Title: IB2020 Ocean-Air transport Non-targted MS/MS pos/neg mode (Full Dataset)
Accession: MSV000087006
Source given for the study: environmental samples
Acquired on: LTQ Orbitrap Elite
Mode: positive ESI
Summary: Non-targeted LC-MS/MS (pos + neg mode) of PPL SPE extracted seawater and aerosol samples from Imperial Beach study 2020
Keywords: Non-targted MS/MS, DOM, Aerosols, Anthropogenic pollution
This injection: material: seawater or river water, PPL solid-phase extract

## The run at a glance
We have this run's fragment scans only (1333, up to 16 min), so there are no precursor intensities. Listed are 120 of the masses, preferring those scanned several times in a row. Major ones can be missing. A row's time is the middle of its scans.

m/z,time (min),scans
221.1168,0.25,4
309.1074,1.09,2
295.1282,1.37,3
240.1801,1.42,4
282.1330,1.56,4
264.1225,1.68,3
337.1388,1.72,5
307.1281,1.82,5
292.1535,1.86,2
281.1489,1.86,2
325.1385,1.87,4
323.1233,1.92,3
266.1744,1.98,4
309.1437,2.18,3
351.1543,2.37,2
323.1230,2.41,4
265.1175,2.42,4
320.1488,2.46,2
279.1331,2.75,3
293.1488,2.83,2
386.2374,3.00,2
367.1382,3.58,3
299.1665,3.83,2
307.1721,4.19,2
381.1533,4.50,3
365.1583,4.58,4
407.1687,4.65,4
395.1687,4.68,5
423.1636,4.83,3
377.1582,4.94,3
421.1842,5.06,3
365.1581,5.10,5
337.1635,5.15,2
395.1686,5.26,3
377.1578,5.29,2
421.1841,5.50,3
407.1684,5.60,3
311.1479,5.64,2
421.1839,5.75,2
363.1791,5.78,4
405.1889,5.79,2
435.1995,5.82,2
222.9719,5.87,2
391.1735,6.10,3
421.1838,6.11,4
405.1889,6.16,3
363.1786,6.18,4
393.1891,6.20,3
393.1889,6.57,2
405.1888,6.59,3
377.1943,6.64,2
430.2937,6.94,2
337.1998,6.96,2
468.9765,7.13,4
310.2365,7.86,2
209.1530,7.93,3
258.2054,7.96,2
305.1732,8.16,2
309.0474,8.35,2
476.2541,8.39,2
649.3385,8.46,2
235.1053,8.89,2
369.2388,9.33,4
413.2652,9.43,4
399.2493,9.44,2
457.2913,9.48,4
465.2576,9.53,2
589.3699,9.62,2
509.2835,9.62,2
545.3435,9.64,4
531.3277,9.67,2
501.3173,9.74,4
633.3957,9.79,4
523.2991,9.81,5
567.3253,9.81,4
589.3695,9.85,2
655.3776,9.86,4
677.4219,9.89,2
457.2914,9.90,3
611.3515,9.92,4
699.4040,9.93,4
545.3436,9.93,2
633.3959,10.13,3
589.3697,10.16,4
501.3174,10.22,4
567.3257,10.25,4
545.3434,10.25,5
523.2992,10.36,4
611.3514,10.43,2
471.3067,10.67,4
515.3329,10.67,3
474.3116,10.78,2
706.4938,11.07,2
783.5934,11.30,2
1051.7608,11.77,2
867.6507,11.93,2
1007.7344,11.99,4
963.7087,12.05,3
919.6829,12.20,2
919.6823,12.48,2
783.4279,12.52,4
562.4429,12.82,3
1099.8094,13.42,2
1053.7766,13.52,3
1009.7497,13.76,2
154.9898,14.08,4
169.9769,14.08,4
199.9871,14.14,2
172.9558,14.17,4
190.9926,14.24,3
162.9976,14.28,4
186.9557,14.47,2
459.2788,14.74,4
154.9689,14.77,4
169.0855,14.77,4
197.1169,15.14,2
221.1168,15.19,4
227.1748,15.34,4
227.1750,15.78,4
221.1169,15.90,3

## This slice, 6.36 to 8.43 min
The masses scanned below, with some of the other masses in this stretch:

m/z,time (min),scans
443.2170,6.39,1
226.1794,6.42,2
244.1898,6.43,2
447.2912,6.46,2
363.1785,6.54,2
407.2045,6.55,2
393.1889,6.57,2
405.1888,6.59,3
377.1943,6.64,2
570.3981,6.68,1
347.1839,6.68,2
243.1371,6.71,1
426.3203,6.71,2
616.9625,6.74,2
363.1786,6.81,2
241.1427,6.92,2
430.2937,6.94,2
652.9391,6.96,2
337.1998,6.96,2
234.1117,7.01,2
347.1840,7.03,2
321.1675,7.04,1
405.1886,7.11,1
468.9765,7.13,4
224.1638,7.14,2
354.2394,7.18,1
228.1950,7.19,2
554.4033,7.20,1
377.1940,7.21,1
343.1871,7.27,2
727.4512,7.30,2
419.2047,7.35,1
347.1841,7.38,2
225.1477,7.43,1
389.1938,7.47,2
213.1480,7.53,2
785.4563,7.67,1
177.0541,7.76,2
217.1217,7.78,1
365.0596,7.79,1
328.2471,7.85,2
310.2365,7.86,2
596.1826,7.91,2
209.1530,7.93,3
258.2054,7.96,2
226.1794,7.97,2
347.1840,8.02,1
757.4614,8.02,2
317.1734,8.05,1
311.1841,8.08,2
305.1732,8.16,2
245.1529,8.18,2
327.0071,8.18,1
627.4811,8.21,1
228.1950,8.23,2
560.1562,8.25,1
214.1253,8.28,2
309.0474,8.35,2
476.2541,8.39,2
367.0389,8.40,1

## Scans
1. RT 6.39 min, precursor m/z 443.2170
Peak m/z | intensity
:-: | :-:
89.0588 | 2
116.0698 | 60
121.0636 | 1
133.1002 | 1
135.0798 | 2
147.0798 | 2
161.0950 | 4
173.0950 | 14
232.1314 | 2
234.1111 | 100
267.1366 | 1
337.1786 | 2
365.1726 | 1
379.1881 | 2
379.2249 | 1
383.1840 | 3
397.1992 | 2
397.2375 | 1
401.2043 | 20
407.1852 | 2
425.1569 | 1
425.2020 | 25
The ion is C24H31N2O6+. Confidence 0.99. Likely class: Benzene and substituted derivatives.
Annotated peaks:
  401.2043: C22H29N2O5+ loss of C2H2O
  234.1111: C13H16NO3+
  173.0950: C12H13O+
  116.0698: C5H10NO2+

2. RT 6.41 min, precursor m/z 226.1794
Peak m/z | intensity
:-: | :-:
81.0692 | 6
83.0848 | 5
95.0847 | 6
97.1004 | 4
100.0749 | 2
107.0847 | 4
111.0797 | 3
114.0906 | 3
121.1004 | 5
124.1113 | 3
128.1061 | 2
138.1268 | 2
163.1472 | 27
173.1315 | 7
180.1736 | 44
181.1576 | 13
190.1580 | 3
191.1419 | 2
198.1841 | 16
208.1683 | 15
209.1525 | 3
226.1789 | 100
The ion is C13H24NO2+. Confidence 0.99.
Annotated peaks:
  226.1789: C13H24NO2+ (precursor)
  209.1525: C13H21O2+ loss of NH3
  208.1683: C13H22NO+ loss of H2O
  198.1841: C12H24NO+ loss of CO
  191.1419: C13H19O+ loss of H2O + NH3
  190.1580: C13H20N+ loss of 2 H2O
  181.1576: C12H21O+ loss of CH3NO
  180.1736: C12H22N+ loss of CH2O2
  173.1315: C13H17+ loss of 2 H2O + NH3
  163.1472: C12H19+ loss of CH5NO2
  138.1268: C9H16N+ loss of C4H8O2
  128.1061: C7H14NO+ loss of C6H10O
  124.1113: C8H14N+ loss of C5H10O2
  121.1004: C9H13+ loss of C4H11NO2
  114.0906: C6H12NO+ loss of C7H12O
  111.0797: C7H11O+ loss of C6H13NO
  107.0847: C8H11+ loss of C5H13NO2
  100.0749: C5H10NO+ loss of C8H14O
  97.1004: C7H13+ loss of C6H11NO2
  95.0847: C7H11+ loss of C6H13NO2
  83.0848: C6H11+ loss of C7H13NO2
  81.0692: C6H9+ loss of C7H15NO2

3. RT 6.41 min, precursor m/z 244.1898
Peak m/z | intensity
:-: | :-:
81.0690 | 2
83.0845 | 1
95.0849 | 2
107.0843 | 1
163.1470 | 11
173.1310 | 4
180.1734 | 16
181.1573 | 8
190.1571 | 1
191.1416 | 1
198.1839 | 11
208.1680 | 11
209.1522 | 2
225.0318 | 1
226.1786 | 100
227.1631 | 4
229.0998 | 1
C13H26NO3+; most likely C13H25NO3 as [M+H]+. No structure assigned. Confidence 0.96. Likely class: Fatty Acyls.
Annotated peaks:
  226.1786: C13H24NO2+ loss of H2O
  208.1680: C13H22NO+ loss of 2 H2O
  198.1839: C12H24NO+ loss of CH2O2
  181.1573: C12H21O+ loss of CH5NO2
  180.1734: C12H22N+ loss of CH2O2 + H2O
  163.1470: C12H19+
Candidates for C13H25NO3 [M+H]+, with the chance of each:
  13-amino-13-oxotridecanoic acid, NC(=O)CCCCCCCCCCCC(=O)O (in silico) 21%
  none of these 79%

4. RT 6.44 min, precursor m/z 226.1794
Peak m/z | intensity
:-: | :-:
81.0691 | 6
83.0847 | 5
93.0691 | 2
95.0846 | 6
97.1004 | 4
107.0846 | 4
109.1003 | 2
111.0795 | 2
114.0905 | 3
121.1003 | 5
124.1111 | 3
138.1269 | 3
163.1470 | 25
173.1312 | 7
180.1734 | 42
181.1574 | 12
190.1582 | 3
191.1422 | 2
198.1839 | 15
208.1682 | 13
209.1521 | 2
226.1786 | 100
Appears at about the same time as scan 3, and together they fit one molecule, C13H25NO3, as [M+H]+ there and [M+H-H2O]+ here. So this ion is probably C13H24NO2+.
Annotated peaks:
  226.1786: C13H24NO2+ (precursor)
  209.1521: C13H21O2+ loss of NH3
  208.1682: C13H22NO+ loss of H2O
  198.1839: C12H24NO+ loss of CO
  191.1422: C13H19O+ loss of H2O + NH3
  190.1582: C13H20N+ loss of 2 H2O
  181.1574: C12H21O+ loss of CH3NO
  180.1734: C12H22N+ loss of CH2O2
  173.1312: C13H17+ loss of 2 H2O + NH3
  163.1470: C12H19+ loss of CH5NO2
  138.1269: C9H16N+ loss of C4H8O2
  124.1111: C8H14N+ loss of C5H10O2
  121.1003: C9H13+ loss of C4H11NO2
  114.0905: C6H12NO+ loss of C7H12O
  111.0795: C7H11O+ loss of C6H13NO
  109.1003: C8H13+ loss of C5H11NO2
  107.0846: C8H11+ loss of C5H13NO2
  97.1004: C7H13+ loss of C6H11NO2
  95.0846: C7H11+ loss of C6H13NO2
  93.0691: C7H9+ loss of C6H15NO2
  83.0847: C6H11+ loss of C7H13NO2
  81.0691: C6H9+ loss of C7H15NO2

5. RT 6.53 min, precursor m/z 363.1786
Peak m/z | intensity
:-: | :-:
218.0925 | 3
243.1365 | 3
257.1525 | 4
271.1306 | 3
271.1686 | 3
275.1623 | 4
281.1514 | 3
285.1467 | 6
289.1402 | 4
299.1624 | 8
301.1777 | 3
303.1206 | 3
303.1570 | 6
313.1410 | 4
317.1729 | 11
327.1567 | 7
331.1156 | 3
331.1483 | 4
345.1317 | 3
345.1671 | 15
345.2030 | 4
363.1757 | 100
The ion is C20H27O6+. Confidence 1.00.
Annotated peaks:
  363.1757: C20H27O6+ (precursor)
  345.1671: C20H25O5+ loss of H2O
  327.1567: C20H23O4+ loss of 2 H2O
  317.1729: C19H25O4+ loss of CH2O2
  313.1410: C19H21O4+
  303.1570: C18H23O4+ loss of C2H4O2
  303.1206: C17H19O5+ loss of C3H8O
  301.1777: C19H25O3+ loss of CH2O3
  299.1624: C19H23O3+ loss of CH2O2 + H2O
  285.1467: C18H21O3+ loss of C2H6O3
  281.1514: C19H21O2+
  275.1623: C17H23O3+ loss of C3H4O3
  271.1306: C17H19O3+ loss of C3H8O3
  257.1525: C17H21O2+ loss of C3H6O4
  243.1365: C16H19O2+ loss of C4H8O4
  218.0925: C13H14O3+•

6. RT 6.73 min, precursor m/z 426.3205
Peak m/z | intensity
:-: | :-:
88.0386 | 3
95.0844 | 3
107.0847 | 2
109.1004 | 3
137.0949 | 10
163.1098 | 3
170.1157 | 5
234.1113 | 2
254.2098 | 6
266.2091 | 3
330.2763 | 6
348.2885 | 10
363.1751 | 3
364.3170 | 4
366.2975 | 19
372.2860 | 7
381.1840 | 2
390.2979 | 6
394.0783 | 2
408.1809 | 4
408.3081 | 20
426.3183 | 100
C24H44NO5+; most likely C24H43NO5 as [M+H]+. No structure assigned. Confidence 0.72.
Annotated peaks:
  426.3183: C24H44NO5+ (precursor)
  408.3081: C24H42NO4+ loss of H2O
  390.2979: C24H40NO3+ loss of 2 H2O
  366.2975: C22H40NO3+ loss of C2H4O2
  330.2763: C22H36NO+
  266.2091: C16H28NO2+ loss of C8H16O3
  254.2098: C15H28NO2+ loss of C9H16O3
  234.1113: C13H16NO3+
  170.1157: C9H16NO2+
  163.1098: C11H15O+
  137.0949: C9H13O+
  109.1004: C8H13+
  107.0847: C8H11+
  95.0844: C7H11+
  88.0386: C3H6NO2+

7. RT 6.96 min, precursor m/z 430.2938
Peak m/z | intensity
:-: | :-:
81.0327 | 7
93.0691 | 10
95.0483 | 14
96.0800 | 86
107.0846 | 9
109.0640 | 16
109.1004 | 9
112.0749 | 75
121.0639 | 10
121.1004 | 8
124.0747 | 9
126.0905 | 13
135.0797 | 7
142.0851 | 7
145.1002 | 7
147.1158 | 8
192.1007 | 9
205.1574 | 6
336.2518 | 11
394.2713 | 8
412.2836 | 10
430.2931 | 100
The ion is C26H40NO4+. Confidence 1.00.
Annotated peaks:
  430.2931: C26H40NO4+ (precursor)
  394.2713: C26H36NO2+ loss of 2 H2O
  336.2518: C20H34NO3+ loss of C6H6O
  205.1574: C14H21O+
  192.1007: C11H14NO2+
  147.1158: C11H15+
  145.1002: C11H13+
  142.0851: C7H12NO2+
  135.0797: C9H11O+
  126.0905: C7H12NO+
  124.0747: C7H10NO+
  121.1004: C9H13+
  121.0639: C8H9O+
  112.0749: C6H10NO+
  109.1004: C8H13+
  109.0640: C7H9O+
  107.0846: C8H11+
  96.0800: C6H10N+
  95.0483: C6H7O+
  93.0691: C7H9+
  81.0327: C5H5O+

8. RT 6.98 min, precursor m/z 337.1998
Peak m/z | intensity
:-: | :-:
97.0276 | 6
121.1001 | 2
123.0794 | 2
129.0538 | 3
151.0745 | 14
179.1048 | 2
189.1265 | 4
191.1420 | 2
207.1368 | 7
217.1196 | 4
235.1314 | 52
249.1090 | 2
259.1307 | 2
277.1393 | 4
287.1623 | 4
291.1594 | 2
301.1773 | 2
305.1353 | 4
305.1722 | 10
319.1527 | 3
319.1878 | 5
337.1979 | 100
The ion is C19H29O5+. Confidence 1.00.
Annotated peaks:
  337.1979: C19H29O5+ (precursor)
  319.1878: C19H27O4+ loss of H2O
  305.1722: C18H25O4+ loss of CH4O
  287.1623: C18H23O3+
  235.1314: C14H19O3+ loss of C5H10O2
  207.1368: C13H19O2+ loss of C6H10O3
  189.1265: C13H17O+ loss of C6H12O4
  151.0745: C9H11O2+ loss of C10H18O3
  129.0538: C6H9O3+
  97.0276: C5H5O2+

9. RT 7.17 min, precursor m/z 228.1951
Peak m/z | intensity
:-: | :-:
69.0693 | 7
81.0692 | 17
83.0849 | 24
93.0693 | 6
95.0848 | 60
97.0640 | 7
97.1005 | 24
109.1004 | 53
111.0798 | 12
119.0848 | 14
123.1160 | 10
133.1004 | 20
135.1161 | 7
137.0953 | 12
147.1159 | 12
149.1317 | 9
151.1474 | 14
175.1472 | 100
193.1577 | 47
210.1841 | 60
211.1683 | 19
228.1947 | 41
The ion is C13H26NO2+. Confidence 1.00. Likely class: Fatty Acyls.
Annotated peaks:
  228.1947: C13H26NO2+ (precursor)
  211.1683: C13H23O2+ loss of NH3
  210.1841: C13H24NO+ loss of H2O
  193.1577: C13H21O+ loss of H2O + NH3
  175.1472: C13H19+ loss of 2 H2O + NH3
  151.1474: C11H19+ loss of C2H7NO2
  149.1317: C11H17+
  147.1159: C11H15+
  135.1161: C10H15+
  133.1004: C10H13+
  123.1160: C9H15+ loss of C4H11NO2
  119.0848: C9H11+
  111.0798: C7H11O+ loss of C6H15NO
  109.1004: C8H13+ loss of C5H13NO2
  97.1005: C7H13+ loss of C6H13NO2
  97.0640: C6H9O+ loss of C7H17NO
  95.0848: C7H11+ loss of C6H15NO2
  93.0693: C7H9+
  83.0849: C6H11+ loss of C7H15NO2
  81.0692: C6H9+ loss of C7H17NO2
  69.0693: C5H9+ loss of C8H17NO2

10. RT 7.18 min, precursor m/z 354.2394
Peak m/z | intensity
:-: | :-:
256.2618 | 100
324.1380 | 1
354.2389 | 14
Best ion formula, uncertain: C16H37NO5P+. Confidence 0.86.
Annotated peaks:
  354.2389: C16H37NO5P+ (precursor)
  256.2618: C16H34NO+ loss of H3PO4

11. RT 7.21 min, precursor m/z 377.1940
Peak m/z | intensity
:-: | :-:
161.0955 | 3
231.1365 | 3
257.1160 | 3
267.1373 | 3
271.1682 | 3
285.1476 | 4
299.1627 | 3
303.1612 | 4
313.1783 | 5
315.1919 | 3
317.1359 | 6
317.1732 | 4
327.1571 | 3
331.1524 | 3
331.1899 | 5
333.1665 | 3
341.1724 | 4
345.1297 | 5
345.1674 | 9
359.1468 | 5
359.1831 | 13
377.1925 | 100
C21H29O6+; most likely C21H28O6 as [M+H]+. No structure assigned. Confidence 0.84. Likely class: Prenol lipids.
Annotated peaks:
  377.1925: C21H29O6+ (precursor)
  359.1831: C21H27O5+ loss of H2O
  345.1674: C20H25O5+ loss of CH4O
  341.1724: C21H25O4+ loss of 2 H2O
  333.1665: C19H25O5+ loss of C2H4O
  331.1524: C19H23O5+ loss of C2H6O
  327.1571: C20H23O4+
  317.1732: C19H25O4+ loss of C2H4O2
  317.1359: C18H21O5+ loss of C3H8O
  313.1783: C20H25O3+ loss of CH2O2 + H2O
  299.1627: C19H23O3+ loss of C2H6O3
  285.1476: C18H21O3+ loss of C3H8O3
  271.1682: C18H23O2+ loss of C3H6O4
  257.1160: C16H17O3+ loss of C5H12O3
  231.1365: C15H19O2+ loss of C6H10O4
  161.0955: C11H13O+
Candidates for C21H28O6 [M+H]+, with the chance of each:
  picrasin B, COC1=C(C)C2CC(=O)OC3CC4C(C)CC(O)C(=O)C4(C)C(C1=O)C32C 7%
  COC1=CC(C)C2CC3OC(=O)CC4C(C)C(=O)C(O)C(C2(C)C1=O)C34C 6%
  none of these 87%

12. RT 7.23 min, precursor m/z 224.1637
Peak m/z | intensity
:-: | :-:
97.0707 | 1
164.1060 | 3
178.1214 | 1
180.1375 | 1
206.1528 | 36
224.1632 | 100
C13H22NO2+; most likely C13H21NO2 as [M+H]+. No structure assigned. Confidence 0.87.
Annotated peaks:
  224.1632: C13H22NO2+ (precursor)
  206.1528: C13H20NO+ loss of H2O
  164.1060: C10H14NO+ loss of C3H8O

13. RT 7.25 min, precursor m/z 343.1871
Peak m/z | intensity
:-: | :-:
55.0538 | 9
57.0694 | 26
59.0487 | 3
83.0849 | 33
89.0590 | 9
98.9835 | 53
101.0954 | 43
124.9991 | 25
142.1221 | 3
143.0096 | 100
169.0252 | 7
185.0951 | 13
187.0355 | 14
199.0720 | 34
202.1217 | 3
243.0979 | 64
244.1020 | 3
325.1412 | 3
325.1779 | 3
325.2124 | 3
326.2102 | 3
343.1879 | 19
C14H32O7P+; most likely C14H31O7P as [M+H]+. No structure assigned. Confidence 0.96. Likely class: Organic phosphoric acids and derivatives.
Annotated peaks:
  343.1879: C14H32O7P+ (precursor)
  243.0979: C8H20O6P+ loss of C6H12O
  199.0720: C6H16O5P+ loss of C8H16O2
  187.0355: C4H12O6P+ loss of C10H20O
  185.0951: C13H13O+
  169.0252: C4H10O5P+ loss of C10H22O2
  143.0096: C2H8O5P+
  124.9991: C2H6O4P+
  101.0954: C6H13O+
  98.9835: H4O4P+
  89.0590: C4H9O2+
  83.0849: C6H11+
  57.0694: C4H9+
  55.0538: C4H7+

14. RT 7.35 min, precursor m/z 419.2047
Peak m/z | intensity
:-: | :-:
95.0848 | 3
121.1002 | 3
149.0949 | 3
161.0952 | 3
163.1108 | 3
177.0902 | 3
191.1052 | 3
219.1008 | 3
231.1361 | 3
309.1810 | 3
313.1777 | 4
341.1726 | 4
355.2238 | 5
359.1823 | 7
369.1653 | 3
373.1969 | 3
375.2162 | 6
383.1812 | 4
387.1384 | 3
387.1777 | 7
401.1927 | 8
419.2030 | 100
C23H31O7+; most likely C23H30O7 as [M+H]+. No structure assigned. Confidence 0.71.
Annotated peaks:
  419.2030: C23H31O7+ (precursor)
  401.1927: C23H29O6+ loss of H2O
  387.1777: C22H27O6+ loss of CH4O
  359.1823: C21H27O5+ loss of C2H4O2
  341.1726: C21H25O4+ loss of C2H6O3
  313.1777: C20H25O3+ loss of C3H6O4
  231.1361: C15H19O2+ loss of C8H12O5
  219.1008: C13H15O3+
  191.1052: C12H15O2+
  177.0902: C11H13O2+
  163.1108: C11H15O+
  161.0952: C11H13O+
  149.0949: C10H13O+
  121.1002: C9H13+
  95.0848: C7H11+

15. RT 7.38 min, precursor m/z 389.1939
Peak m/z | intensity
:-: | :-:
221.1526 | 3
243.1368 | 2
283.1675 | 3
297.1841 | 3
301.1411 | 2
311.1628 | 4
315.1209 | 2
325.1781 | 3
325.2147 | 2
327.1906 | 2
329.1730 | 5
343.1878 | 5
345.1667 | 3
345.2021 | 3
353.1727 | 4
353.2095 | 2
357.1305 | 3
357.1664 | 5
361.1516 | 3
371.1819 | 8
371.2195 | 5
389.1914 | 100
Best ion formula, uncertain: C22H29O6+. Confidence 0.60.
Annotated peaks:
  389.1914: C22H29O6+ (precursor)
  371.1819: C22H27O5+ loss of H2O
  357.1664: C21H25O5+ loss of CH4O
  353.1727: C22H25O4+ loss of 2 H2O
  345.1667: C20H25O5+ loss of C2H4O
  343.1878: C21H27O4+ loss of CH2O2
  329.1730: C20H25O4+ loss of C2H4O2
  325.1781: C21H25O3+ loss of CH2O2 + H2O
  315.1209: C18H19O5+ loss of C4H10O
  311.1628: C20H23O3+ loss of C2H6O3
  301.1411: C18H21O4+ loss of C4H8O2
  283.1675: C19H23O2+ loss of C3H6O4
  243.1368: C16H19O2+ loss of C6H10O4
  221.1526: C14H21O2+ loss of C8H8O4

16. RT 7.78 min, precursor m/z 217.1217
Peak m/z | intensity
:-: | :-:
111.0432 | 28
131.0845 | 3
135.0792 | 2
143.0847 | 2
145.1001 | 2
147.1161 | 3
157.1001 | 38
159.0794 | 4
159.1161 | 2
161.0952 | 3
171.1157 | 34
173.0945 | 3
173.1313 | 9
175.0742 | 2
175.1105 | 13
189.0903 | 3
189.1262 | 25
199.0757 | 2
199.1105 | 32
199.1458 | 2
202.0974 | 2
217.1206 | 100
The ion is C14H17O2+. Confidence 1.00.
Annotated peaks:
  217.1206: C14H17O2+ (precursor)
  199.1105: C14H15O+ loss of H2O
  189.1262: C13H17O+ loss of CO
  189.0903: C12H13O2+ loss of C2H4
  175.1105: C12H15O+ loss of C2H2O
  175.0742: C11H11O2+ loss of C3H6
  173.1313: C13H17+ loss of CO2
  173.0945: C12H13O+ loss of C2H4O
  171.1157: C13H15+ loss of CH2O2
  161.0952: C11H13O+ loss of C3H4O
  159.1161: C12H15+ loss of C2H2O2
  159.0794: C11H11O+ loss of C3H6O
  157.1001: C12H13+ loss of C2H4O2
  147.1161: C11H15+ loss of C3H2O2
  145.1001: C11H13+ loss of C3H4O2
  143.0847: C11H11+ loss of C3H6O2
  135.0792: C9H11O+ loss of C5H6O
  131.0845: C10H11+ loss of C4H6O2
  111.0432: C6H7O2+ loss of C8H10

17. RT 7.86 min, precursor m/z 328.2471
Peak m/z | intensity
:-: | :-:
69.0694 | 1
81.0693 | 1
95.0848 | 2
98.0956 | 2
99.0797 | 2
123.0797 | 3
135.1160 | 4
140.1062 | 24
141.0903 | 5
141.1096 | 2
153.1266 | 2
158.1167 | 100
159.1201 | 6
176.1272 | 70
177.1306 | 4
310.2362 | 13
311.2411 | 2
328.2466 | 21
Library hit: CC(C)CC1NC(=O)CCCCCCCC(C)OC(=O)CC1O; C18H33NO4; [M+H]+.
Annotated peaks:
  328.2466: C18H34NO4+ (precursor)
  310.2362: C18H32NO3+ loss of H2O
  176.1272: C8H18NO3+ loss of C10H16O
  158.1167: C8H16NO2+ loss of C10H18O2
  140.1062: C8H14NO+ loss of C10H20O3
  135.1160: C10H15+ loss of C8H19NO4
  123.0797: C8H11O+

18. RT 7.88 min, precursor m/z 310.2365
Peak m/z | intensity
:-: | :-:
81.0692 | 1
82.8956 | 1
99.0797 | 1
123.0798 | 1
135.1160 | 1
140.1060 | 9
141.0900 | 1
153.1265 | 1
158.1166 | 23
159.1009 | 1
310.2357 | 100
Appears at about the same time as scan 17, and together they fit one molecule, C18H33NO4, as [M+H]+ there and [M+H-H2O]+ here. The ion is then C18H32NO3+.
Annotated peaks:
  310.2357: C18H32NO3+ (precursor)
  158.1166: C8H16NO2+ loss of C10H16O
  141.0900: C8H13O2+ loss of C10H19NO
  140.1060: C8H14NO+ loss of C10H18O2
  123.0798: C8H11O+ loss of C10H21NO2

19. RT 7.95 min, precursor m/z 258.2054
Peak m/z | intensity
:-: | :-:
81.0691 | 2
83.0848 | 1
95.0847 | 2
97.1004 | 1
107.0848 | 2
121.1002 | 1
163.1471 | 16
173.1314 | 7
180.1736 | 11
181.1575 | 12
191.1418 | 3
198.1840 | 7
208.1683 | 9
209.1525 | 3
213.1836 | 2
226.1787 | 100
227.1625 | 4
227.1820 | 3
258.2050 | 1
C14H28NO3+; most likely C14H27NO3 as [M+H]+. No structure assigned. Confidence 0.97. Likely class: Fatty Acyls.
Annotated peaks:
  258.2050: C14H28NO3+ (precursor)
  226.1787: C13H24NO2+ loss of CH4O
  208.1683: C13H22NO+
  198.1840: C12H24NO+ loss of C2H4O2
  181.1575: C12H21O+ loss of C2H7NO2
  180.1736: C12H22N+ loss of C2H6O3
  173.1314: C13H17+
  163.1471: C12H19+
Candidates for C14H27NO3 [M+H]+, with the chance of each:
  COC(=O)CCCCCCCCCCCC(N)=O (in silico) 9%
  14-amino-14-oxotetradecanoic acid, NC(=O)CCCCCCCCCCCCC(=O)O (in silico) 3%
  none of these 88%

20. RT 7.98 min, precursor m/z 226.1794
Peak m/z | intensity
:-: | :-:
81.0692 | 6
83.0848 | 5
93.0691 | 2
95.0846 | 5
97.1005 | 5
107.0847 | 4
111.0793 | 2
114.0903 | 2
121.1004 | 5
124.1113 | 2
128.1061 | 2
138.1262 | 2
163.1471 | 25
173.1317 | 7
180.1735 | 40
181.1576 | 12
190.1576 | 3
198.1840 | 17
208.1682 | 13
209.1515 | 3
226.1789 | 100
The ion is C13H24NO2+. Confidence 1.00.
Annotated peaks:
  226.1789: C13H24NO2+ (precursor)
  209.1515: C13H21O2+ loss of NH3
  208.1682: C13H22NO+ loss of H2O
  198.1840: C12H24NO+ loss of CO
  190.1576: C13H20N+ loss of 2 H2O
  181.1576: C12H21O+ loss of CH3NO
  180.1735: C12H22N+ loss of CH2O2
  173.1317: C13H17+ loss of 2 H2O + NH3
  163.1471: C12H19+ loss of CH5NO2
  138.1262: C9H16N+ loss of C4H8O2
  128.1061: C7H14NO+ loss of C6H10O
  124.1113: C8H14N+ loss of C5H10O2
  121.1004: C9H13+ loss of C4H11NO2
  114.0903: C6H12NO+ loss of C7H12O
  111.0793: C7H11O+ loss of C6H13NO
  107.0847: C8H11+ loss of C5H13NO2
  97.1005: C7H13+ loss of C6H11NO2
  95.0846: C7H11+ loss of C6H13NO2
  93.0691: C7H9+ loss of C6H15NO2
  83.0848: C6H11+ loss of C7H13NO2
  81.0692: C6H9+ loss of C7H15NO2

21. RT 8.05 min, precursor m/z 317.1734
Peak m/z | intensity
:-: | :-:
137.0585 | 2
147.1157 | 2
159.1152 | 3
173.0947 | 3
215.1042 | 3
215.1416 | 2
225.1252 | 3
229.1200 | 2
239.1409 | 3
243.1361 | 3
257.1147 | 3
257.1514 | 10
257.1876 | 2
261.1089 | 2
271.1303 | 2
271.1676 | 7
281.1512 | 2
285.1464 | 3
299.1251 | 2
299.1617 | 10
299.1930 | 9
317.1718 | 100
The ion is C19H25O4+. Confidence 0.99.
Annotated peaks:
  317.1718: C19H25O4+ (precursor)
  299.1617: C19H23O3+ loss of H2O
  285.1464: C18H21O3+ loss of CH4O
  281.1512: C19H21O2+ loss of 2 H2O
  271.1676: C18H23O2+ loss of CH2O2
  271.1303: C17H19O3+ loss of C2H6O
  257.1514: C17H21O2+ loss of C2H4O2
  257.1147: C16H17O3+ loss of C3H8O
  243.1361: C16H19O2+ loss of C3H6O2
  239.1409: C17H19O+ loss of C2H6O3
  229.1200: C15H17O2+ loss of C4H8O2
  225.1252: C16H17O+ loss of C3H8O3
  215.1416: C15H19O+ loss of C4H6O3
  173.0947: C12H13O+ loss of C7H12O3
  159.1152: C12H15+ loss of C7H10O4
  147.1157: C11H15+ loss of C8H10O4
  137.0585: C8H9O2+ loss of C11H16O2

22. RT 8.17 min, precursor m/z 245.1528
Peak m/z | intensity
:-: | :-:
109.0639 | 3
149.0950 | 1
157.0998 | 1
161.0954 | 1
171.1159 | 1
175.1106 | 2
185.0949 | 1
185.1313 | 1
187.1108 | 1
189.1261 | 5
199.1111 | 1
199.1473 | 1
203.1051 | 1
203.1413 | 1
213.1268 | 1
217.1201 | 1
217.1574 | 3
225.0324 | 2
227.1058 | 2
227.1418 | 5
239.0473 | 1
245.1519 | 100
The ion is C16H21O2+. Confidence 1.00.
Annotated peaks:
  245.1519: C16H21O2+ (precursor)
  227.1418: C16H19O+ loss of H2O
  217.1574: C15H21O+ loss of CO
  217.1201: C14H17O2+ loss of C2H4
  213.1268: C15H17O+ loss of CH4O
  203.1413: C14H19O+ loss of C2H2O
  203.1051: C13H15O2+ loss of C3H6
  199.1473: C15H19+ loss of CH2O2
  199.1111: C14H15O+ loss of C2H6O
  189.1261: C13H17O+ loss of C3H4O
  187.1108: C13H15O+ loss of C3H6O
  185.1313: C14H17+ loss of C2H4O2
  185.0949: C13H13O+ loss of C3H8O
  175.1106: C12H15O+ loss of C4H6O
  171.1159: C13H15+ loss of C3H6O2
  161.0954: C11H13O+ loss of C5H8O
  157.0998: C12H13+ loss of C4H8O2
  149.0950: C10H13O+ loss of C6H8O
  109.0639: C7H9O+ loss of C9H12O

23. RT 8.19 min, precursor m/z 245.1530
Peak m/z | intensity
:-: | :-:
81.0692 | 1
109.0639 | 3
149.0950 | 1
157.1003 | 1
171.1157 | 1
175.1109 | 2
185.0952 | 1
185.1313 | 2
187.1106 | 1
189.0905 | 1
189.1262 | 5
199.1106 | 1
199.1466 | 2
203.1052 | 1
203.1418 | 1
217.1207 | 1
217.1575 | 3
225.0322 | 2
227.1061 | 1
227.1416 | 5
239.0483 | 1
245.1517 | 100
The ion is C16H21O2+. Confidence 1.00.
Annotated peaks:
  245.1517: C16H21O2+ (precursor)
  227.1416: C16H19O+ loss of H2O
  217.1575: C15H21O+ loss of CO
  217.1207: C14H17O2+ loss of C2H4
  203.1418: C14H19O+ loss of C2H2O
  203.1052: C13H15O2+ loss of C3H6
  199.1466: C15H19+ loss of CH2O2
  199.1106: C14H15O+ loss of C2H6O
  189.1262: C13H17O+ loss of C3H4O
  189.0905: C12H13O2+ loss of C4H8
  187.1106: C13H15O+ loss of C3H6O
  185.1313: C14H17+ loss of C2H4O2
  185.0952: C13H13O+ loss of C3H8O
  175.1109: C12H15O+ loss of C4H6O
  171.1157: C13H15+ loss of C3H6O2
  157.1003: C12H13+ loss of C4H8O2
  149.0950: C10H13O+ loss of C6H8O
  109.0639: C7H9O+ loss of C9H12O
  81.0692: C6H9+ loss of C10H12O2

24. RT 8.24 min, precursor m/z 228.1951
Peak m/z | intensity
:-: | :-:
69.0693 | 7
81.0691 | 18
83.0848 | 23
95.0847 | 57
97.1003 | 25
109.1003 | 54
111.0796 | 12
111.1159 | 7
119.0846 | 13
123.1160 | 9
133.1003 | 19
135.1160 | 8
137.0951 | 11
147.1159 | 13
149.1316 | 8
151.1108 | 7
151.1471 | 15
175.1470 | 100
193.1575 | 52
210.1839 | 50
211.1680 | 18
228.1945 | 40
The ion is C13H26NO2+. Confidence 1.00. Likely class: Fatty Acyls.
Annotated peaks:
  228.1945: C13H26NO2+ (precursor)
  211.1680: C13H23O2+ loss of NH3
  210.1839: C13H24NO+ loss of H2O
  193.1575: C13H21O+ loss of H2O + NH3
  175.1470: C13H19+ loss of 2 H2O + NH3
  151.1471: C11H19+ loss of C2H7NO2
  151.1108: C10H15O+
  149.1316: C11H17+
  147.1159: C11H15+
  135.1160: C10H15+
  133.1003: C10H13+
  123.1160: C9H15+ loss of C4H11NO2
  119.0846: C9H11+
  111.1159: C8H15+ loss of C5H11NO2
  111.0796: C7H11O+ loss of C6H15NO
  109.1003: C8H13+ loss of C5H13NO2
  97.1003: C7H13+ loss of C6H13NO2
  95.0847: C7H11+ loss of C6H15NO2
  83.0848: C6H11+ loss of C7H15NO2
  81.0691: C6H9+ loss of C7H17NO2
  69.0693: C5H9+ loss of C8H17NO2

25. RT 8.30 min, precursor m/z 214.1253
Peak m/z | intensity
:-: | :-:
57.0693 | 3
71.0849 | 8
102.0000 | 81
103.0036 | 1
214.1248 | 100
Best structure, with high confidence: Octhilinone, CCCCCCCCn1sccc1=O (C11H19NOS, [M+H]+). Confidence 0.97.
Annotated peaks:
  214.1248: C11H20NOS+ (precursor)
  102.0000: C3H4NOS+ loss of C8H16
  71.0849: C5H11+ (piece *CCCCC)
Candidates for C11H19NOS [M+H]+, with the chance of each:
  Octhilinone, CCCCCCCCn1sccc1=O 97%
  none of these 3%

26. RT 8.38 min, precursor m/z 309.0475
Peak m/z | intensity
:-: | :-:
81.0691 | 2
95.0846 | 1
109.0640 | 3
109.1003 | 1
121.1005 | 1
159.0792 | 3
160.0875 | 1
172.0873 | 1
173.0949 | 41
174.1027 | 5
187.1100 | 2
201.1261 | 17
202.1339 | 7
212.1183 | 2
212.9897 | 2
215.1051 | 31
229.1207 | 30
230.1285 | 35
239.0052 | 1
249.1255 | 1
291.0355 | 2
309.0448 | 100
Best ion formula, uncertain: C15H18BrO2+. Confidence 0.79.
Annotated peaks:
  309.0448: C15H18BrO2+ (precursor)
  291.0355: C15H16BrO+ loss of H2O
  230.1285: C15H18O2+•
  229.1207: C15H17O2+ loss of HBr
  215.1051: C14H15O2+ loss of CH3Br
  212.9897: C9H10BrO+ loss of C6H8O
  202.1339: C14H18O+•
  201.1261: C14H17O+ loss of CHBrO
  187.1100: C13H15O+ loss of C2H3BrO
  174.1027: C12H14O+•
  173.0949: C12H13O+ loss of C3H5BrO
  159.0792: C11H11O+ loss of C4H7BrO
  109.0640: C7H9O+ loss of C8H9BrO
  81.0691: C6H9+

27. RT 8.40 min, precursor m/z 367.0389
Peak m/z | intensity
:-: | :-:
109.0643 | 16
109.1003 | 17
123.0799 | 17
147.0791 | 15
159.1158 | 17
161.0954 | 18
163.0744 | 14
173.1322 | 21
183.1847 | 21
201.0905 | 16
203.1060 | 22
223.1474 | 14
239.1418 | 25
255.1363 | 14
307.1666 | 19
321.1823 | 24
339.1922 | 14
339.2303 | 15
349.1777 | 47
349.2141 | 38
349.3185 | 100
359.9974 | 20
Low-mass fragments fit 159.1158 C12H15+, 147.0791 C10H11O+, 123.0799 C8H11O+, 109.1003 C8H13+, 109.0643 C7H9O+.

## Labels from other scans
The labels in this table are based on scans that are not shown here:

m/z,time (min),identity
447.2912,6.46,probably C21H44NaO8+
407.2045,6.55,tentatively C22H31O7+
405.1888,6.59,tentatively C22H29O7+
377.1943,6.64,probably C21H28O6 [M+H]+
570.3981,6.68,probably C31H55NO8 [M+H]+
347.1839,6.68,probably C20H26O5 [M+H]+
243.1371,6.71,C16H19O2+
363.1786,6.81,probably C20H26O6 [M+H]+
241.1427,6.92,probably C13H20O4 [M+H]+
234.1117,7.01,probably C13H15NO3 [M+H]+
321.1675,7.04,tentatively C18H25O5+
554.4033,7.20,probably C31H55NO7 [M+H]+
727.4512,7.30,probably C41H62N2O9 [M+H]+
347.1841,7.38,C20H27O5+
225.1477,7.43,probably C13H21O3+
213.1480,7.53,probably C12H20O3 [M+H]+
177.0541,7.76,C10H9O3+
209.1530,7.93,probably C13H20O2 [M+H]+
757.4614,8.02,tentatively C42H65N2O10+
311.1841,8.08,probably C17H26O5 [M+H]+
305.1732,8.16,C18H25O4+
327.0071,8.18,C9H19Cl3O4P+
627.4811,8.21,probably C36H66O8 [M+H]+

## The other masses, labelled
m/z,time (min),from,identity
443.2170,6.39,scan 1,C24H31N2O6+
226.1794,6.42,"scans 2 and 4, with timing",probably [M+H-H2O]+ of the molecule that gives 244.1898 (C13H25NO3)
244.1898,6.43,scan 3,probably C13H25NO3 [M+H]+
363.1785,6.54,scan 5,C20H27O6+
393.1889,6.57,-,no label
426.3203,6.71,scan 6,probably C24H43NO5 [M+H]+
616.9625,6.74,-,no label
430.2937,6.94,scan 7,C26H40NO4+
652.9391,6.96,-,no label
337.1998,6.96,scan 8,C19H29O5+
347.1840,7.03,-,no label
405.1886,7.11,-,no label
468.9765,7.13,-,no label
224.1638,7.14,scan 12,probably C13H21NO2 [M+H]+
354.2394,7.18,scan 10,tentatively C16H37NO5P+
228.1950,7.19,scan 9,C13H26NO2+
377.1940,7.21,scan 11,probably C21H28O6 [M+H]+
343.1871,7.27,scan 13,probably C14H31O7P [M+H]+
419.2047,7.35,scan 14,probably C23H30O7 [M+H]+
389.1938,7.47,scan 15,tentatively C22H29O6+
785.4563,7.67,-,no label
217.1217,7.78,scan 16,C14H17O2+
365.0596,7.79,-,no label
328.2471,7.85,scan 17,"putatively CC(C)CC1NC(=O)CCCCCCCC(C)OC(=O)CC1O, C18H33NO4 [M+H]+"
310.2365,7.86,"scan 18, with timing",probably [M+H-H2O]+ of the molecule that gives 328.2471 (putatively CC(C)CC1NC(=O)CCCCCCCC(C)OC(=O)CC1O)
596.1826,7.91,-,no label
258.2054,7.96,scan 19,probably C14H27NO3 [M+H]+
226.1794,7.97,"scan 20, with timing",probably [M+NH4]+ of the molecule that gives 209.1530 (C13H20O2)
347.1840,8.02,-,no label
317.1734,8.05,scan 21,C19H25O4+
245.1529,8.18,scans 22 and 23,C16H21O2+
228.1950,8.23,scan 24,C13H26NO2+
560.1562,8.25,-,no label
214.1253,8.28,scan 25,"Octhilinone, C11H19NOS [M+H]+, usually a lab contaminant"
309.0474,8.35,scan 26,tentatively C15H18BrO2+
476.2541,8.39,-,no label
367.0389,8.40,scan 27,no label

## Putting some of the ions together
- At 6.43 min, 2 masses probably come from one molecule, C13H25NO3: 244.1898 [M+H]+ and 226.1794 [M+H-H2O]+.
- At 7.85 min, 2 masses probably come from one molecule, putatively CC(C)CC1NC(=O)CCCCCCCC(C)OC(=O)CC1O (C18H33NO4): 328.2471 [M+H]+ and 310.2365 [M+H-H2O]+.
- At 7.93 min, 2 masses probably come from one molecule, C13H20O2: 209.1530 [M+H]+ and 226.1794 [M+NH4]+.